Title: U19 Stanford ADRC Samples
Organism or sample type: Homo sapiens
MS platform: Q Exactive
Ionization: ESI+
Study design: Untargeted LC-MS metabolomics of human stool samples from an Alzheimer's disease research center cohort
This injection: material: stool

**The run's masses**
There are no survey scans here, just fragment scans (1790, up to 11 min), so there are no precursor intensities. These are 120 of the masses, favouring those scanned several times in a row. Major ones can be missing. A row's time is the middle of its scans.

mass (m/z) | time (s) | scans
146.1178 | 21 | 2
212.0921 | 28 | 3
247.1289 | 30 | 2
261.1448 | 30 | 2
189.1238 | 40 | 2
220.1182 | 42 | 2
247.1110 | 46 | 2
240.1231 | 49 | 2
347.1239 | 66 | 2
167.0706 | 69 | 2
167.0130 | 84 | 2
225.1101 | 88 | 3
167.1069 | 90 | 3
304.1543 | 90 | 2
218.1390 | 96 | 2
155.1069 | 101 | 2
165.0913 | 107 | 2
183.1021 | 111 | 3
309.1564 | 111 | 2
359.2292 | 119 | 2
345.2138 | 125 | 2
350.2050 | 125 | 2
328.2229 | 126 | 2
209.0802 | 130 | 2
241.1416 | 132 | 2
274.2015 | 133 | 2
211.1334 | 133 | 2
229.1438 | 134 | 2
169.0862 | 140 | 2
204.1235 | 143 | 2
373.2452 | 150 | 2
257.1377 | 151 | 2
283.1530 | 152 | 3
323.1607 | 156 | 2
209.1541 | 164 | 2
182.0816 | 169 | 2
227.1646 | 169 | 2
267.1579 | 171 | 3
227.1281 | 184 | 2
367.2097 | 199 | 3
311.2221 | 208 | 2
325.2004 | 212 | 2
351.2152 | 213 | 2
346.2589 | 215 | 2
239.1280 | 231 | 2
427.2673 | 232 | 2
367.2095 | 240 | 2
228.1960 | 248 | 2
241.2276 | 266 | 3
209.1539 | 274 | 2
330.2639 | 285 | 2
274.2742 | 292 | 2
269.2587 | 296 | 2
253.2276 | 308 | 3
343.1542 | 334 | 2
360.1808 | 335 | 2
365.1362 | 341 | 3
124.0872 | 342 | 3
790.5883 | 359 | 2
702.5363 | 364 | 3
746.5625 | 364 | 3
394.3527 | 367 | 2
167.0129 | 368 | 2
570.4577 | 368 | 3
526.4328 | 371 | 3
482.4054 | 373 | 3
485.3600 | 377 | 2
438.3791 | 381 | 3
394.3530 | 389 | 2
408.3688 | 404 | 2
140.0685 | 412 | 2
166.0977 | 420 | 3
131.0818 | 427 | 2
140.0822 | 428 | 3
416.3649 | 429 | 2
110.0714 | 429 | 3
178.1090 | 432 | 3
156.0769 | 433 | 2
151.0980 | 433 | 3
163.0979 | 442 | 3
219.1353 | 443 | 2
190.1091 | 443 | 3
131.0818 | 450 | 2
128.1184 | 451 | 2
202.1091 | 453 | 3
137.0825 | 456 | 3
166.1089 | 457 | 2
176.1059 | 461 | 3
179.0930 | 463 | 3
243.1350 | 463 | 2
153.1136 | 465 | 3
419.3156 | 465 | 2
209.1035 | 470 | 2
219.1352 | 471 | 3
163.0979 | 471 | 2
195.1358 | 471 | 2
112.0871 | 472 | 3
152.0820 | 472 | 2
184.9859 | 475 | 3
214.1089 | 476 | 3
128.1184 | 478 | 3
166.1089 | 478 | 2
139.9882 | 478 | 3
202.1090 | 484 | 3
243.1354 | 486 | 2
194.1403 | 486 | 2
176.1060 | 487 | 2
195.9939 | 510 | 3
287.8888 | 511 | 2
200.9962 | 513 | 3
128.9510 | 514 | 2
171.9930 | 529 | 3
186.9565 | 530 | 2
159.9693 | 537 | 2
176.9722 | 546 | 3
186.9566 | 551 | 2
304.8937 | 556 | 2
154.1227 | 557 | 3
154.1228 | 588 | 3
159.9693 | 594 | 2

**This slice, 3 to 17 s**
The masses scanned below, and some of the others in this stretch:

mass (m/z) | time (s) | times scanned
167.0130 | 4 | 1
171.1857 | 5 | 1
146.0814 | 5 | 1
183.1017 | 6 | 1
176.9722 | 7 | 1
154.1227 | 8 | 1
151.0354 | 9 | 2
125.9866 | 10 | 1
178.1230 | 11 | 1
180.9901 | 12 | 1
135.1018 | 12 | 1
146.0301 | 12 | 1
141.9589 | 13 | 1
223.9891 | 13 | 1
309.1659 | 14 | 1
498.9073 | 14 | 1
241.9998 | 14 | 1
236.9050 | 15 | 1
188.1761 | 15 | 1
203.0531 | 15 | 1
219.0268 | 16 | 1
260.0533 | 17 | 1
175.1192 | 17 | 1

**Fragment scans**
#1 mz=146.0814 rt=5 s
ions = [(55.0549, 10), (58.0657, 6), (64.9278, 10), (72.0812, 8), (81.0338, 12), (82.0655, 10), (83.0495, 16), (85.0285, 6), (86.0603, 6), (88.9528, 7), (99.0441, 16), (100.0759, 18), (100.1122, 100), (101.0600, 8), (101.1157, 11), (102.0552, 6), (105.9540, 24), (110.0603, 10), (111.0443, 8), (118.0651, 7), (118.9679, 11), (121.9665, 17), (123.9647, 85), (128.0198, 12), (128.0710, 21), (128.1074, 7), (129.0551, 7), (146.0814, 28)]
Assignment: C6H12NO3+; most likely C6H11NO3 as [M+H]+. No structure assigned. Some main peaks are unassigned, so the spectrum may be mixed.

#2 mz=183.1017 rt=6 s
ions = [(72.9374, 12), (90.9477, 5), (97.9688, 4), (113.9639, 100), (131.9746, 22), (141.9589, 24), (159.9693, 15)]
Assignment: Likely inorganic or metal-containing ion.

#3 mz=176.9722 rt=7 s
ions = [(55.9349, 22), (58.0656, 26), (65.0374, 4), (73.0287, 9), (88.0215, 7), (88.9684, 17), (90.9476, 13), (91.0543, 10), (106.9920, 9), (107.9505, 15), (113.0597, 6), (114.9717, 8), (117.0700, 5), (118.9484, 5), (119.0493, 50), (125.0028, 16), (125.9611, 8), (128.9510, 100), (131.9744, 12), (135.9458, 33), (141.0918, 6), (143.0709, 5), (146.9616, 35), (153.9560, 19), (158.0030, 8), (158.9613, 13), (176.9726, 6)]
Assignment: Likely inorganic or metal-containing ion.

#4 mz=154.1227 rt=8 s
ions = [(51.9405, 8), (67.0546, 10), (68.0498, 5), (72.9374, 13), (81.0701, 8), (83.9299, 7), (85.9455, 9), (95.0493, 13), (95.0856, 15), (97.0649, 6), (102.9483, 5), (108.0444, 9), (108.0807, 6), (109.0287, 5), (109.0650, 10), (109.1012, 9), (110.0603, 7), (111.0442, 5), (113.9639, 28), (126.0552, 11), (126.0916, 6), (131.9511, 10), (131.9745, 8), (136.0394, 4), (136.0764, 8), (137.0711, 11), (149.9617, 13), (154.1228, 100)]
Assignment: Composition C9H16NO+; not identified further.

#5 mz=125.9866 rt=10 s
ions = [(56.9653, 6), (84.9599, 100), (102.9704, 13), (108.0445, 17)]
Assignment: Probably not a sample metabolite as such: calcium adduct ion, CaC3H4NO2+.

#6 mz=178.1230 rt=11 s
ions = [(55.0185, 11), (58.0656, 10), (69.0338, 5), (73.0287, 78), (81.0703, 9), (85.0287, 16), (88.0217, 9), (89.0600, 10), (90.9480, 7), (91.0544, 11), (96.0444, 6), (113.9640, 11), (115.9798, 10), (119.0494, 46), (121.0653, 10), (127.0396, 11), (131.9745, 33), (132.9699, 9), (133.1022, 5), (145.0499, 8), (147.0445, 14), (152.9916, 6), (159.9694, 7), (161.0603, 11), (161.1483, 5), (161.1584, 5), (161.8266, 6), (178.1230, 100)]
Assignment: Best ion formula, uncertain: C11H16NO+.

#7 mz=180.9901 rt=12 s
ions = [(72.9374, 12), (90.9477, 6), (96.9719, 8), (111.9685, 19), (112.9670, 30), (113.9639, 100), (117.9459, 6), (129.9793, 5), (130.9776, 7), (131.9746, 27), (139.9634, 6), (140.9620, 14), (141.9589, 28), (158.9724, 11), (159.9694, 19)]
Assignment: Likely inorganic or metal-containing ion.

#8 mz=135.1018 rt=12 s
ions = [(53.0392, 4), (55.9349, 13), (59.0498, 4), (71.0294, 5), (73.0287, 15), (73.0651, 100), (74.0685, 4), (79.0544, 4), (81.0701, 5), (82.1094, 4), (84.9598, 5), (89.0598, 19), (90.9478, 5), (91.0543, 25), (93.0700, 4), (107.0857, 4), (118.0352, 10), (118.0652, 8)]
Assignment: C6H15O3+; most likely C6H14O3 as [M+H]+. No structure assigned. A better scan would help confirm this.
Peak formulas, by exact mass:
- 89.0598 = C4H9O2+ (C2H6O lost)
- 81.0701 = C6H9+ (3 H2O lost)
- 73.0651 = C4H9O+ (C2H6O2 lost)
- 73.0287 = C3H5O2+
- 59.0498 = C3H7O+ (C3H8O2 lost)
- 53.0392 = C4H5+

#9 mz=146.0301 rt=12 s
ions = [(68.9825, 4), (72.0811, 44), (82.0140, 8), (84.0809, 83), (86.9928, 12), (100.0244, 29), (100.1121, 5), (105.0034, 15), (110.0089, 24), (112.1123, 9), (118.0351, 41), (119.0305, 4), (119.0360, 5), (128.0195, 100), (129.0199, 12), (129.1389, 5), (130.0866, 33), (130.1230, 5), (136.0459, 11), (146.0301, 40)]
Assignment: Probably not a sample metabolite as such: magnesium adduct ion, MgC3H8NO4+.

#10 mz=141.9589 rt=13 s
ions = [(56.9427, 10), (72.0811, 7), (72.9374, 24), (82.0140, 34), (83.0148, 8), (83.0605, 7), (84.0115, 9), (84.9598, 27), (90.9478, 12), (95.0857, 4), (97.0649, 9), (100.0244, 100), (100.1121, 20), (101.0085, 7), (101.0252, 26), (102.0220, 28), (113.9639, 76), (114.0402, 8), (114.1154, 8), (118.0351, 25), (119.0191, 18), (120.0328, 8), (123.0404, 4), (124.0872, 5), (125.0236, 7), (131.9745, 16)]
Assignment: Precursor loses CO to 113.9639. Formula: undetermined. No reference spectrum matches.

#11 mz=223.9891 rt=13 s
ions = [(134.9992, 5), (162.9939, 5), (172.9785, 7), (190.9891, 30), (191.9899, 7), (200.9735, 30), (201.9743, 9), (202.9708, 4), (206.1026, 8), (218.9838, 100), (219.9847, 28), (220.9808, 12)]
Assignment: Likely metal adduct ion.

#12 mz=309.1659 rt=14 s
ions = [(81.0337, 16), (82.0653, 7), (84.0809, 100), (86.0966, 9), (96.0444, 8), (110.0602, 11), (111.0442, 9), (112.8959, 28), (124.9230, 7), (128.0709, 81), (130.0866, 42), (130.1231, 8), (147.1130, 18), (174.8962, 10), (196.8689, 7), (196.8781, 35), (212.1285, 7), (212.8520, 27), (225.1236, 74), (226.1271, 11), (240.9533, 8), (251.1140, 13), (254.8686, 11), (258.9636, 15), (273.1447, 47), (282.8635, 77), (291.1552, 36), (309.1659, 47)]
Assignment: [M+H]+ of C12H24N2O7, probably fructosyl-lysine, NC(CCCCNCC(=O)C(O)C(O)C(O)CO)C(=O)O. Class: Carboxylic acids and derivatives.
Chance of each structure for C12H24N2O7 [M+H]+:
- fructosyl-lysine, NC(CCCCNCC(=O)C(O)C(O)C(O)CO)C(=O)O (76%)
- not listed (24%)
Peak formulas, by exact mass:
- 309.1659 = C12H25N2O7+ (precursor)
- 291.1552 = C12H23N2O6+ (H2O lost)
- 273.1447 = C12H21N2O5+ (2 H2O lost)
- 225.1236 = C11H17N2O3+
- 212.1285 = C11H18NO3+
- 147.1130 = C6H15N2O2+ (piece *NCCCCC(N)C(=O)O)
- 130.1231 = C7H16NO+ (C5H9NO6 lost)
- 130.0866 = C6H12NO2+ (piece *CCCCC(N)C(=O)O)
- 128.0709 = C6H10NO2+ (C6H15NO5 lost)
- 111.0442 = C6H7O2+
- 110.0602 = C6H8NO+
- 96.0444 = C5H6NO+
- 86.0966 = C5H12N+
- 84.0809 = C5H10N+
- 82.0653 = C5H8N+
- 81.0337 = C5H5O+

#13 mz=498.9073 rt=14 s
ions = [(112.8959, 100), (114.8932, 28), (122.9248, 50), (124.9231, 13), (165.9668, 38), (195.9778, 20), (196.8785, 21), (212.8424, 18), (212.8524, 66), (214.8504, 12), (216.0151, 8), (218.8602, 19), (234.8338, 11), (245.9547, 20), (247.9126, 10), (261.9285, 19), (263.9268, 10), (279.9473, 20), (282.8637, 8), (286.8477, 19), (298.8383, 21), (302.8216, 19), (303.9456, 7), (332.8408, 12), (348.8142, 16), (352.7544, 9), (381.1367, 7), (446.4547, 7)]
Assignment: Likely inorganic or metal-containing ion.

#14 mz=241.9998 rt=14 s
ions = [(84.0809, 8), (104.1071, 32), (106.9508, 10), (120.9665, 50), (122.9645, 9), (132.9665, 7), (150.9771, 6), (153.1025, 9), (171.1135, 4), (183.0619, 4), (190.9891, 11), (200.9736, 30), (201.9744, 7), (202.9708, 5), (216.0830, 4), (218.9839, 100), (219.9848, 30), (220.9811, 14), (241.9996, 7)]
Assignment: Likely inorganic or metal-containing ion.

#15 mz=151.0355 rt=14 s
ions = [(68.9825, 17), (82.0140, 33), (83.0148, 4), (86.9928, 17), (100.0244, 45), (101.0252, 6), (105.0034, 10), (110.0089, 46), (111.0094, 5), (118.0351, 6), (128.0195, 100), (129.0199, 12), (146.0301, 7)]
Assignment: Probably not a sample metabolite as such: magnesium adduct ion, MgC5H7N2O2+.

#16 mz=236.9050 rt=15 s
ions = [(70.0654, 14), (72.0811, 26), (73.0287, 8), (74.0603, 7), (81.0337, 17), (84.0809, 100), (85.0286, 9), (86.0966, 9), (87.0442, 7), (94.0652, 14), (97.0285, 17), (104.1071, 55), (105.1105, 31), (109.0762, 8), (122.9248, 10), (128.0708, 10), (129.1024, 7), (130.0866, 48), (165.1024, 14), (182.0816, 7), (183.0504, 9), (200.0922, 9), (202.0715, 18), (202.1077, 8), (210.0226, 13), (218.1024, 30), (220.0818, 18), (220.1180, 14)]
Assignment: Formula: undetermined. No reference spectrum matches.

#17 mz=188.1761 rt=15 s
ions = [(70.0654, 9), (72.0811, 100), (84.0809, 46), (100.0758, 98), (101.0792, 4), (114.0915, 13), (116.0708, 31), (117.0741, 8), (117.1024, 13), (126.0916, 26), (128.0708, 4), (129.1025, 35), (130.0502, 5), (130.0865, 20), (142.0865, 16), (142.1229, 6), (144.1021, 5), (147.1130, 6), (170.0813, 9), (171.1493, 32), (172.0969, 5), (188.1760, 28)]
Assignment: C9H21N3O, seen as [M+H]+. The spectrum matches N1-Acetylspermidine, N(CCCNCCCCN)C(C)=O (MSI level 2). Regioisomers cannot be ruled out by MS2. Compound class: Organic acids and derivatives / Carboximidic acids and derivatives.
Peak formulas, by exact mass:
- 188.1760 = C9H22N3O+ (precursor)
- 171.1493 = C9H19N2O+ (NH3 lost)
- 142.1229 = C8H16NO+ (CH6N2 lost)
- 129.1025 = C6H13N2O+ (piece *CNCCCNC(C)=O)
- 117.1024 = C5H13N2O+ (piece *NCCCNC(C)=O)
- 114.0915 = C6H12NO+ (C3H10N2 lost)
- 100.0758 = C5H10NO+ (piece *CCCNC(C)=O)
- 84.0809 = C5H10N+ (C4H12N2O lost)
- 72.0811 = C4H10N+ (piece *CCCCN)
- 70.0654 = C4H8N+ (C5H14N2O lost)

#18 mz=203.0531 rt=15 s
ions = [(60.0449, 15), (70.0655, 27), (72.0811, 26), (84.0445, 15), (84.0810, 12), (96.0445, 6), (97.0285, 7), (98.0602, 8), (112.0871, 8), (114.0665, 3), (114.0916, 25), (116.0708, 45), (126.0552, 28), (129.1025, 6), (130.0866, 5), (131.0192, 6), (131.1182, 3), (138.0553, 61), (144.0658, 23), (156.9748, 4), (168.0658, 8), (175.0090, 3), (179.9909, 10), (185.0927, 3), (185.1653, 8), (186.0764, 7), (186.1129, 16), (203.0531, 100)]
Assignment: Fragments with one fitting formula: 138.0553 C7H8NO2+, 126.0552 C6H8NO2+, 98.0602 C5H8NO+, 96.0445 C5H6NO+, 84.0445 C4H6NO+, 60.0449 C2H6NO+. Possible markers: 84.0445 (glutamate or glutamine fragment). Formula: undetermined. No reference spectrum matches.

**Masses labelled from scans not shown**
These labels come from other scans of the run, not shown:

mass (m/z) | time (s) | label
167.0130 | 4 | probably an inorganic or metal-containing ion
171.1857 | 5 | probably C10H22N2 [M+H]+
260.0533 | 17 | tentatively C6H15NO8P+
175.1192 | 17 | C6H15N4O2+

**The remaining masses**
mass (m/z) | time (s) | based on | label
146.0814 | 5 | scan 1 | probably C6H11NO3 [M+H]+ (the spectrum may be mixed)
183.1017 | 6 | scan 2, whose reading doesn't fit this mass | no label
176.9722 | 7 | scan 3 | probably an inorganic or metal-containing ion
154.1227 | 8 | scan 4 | probably C9H16NO+
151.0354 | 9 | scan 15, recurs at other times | probably a magnesium adduct ion (perhaps background, or a peak's tail)
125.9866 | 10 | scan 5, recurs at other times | probably a calcium adduct ion (perhaps background, or a peak's tail)
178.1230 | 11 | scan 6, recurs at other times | tentatively C11H16NO+ (perhaps background, or a peak's tail)
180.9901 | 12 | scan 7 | probably an inorganic or metal-containing ion
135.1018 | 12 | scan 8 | probably C6H14O3 [M+H]+
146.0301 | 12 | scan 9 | probably a magnesium adduct ion
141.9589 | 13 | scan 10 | no label
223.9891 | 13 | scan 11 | probably a metal adduct ion
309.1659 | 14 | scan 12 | likely fructosyl-lysine, C12H24N2O7 [M+H]+
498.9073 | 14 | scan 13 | probably an inorganic or metal-containing ion
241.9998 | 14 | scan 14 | probably an inorganic or metal-containing ion
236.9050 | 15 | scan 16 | no label
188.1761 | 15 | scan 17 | putatively N1-Acetylspermidine, C9H21N3O [M+H]+
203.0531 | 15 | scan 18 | no label
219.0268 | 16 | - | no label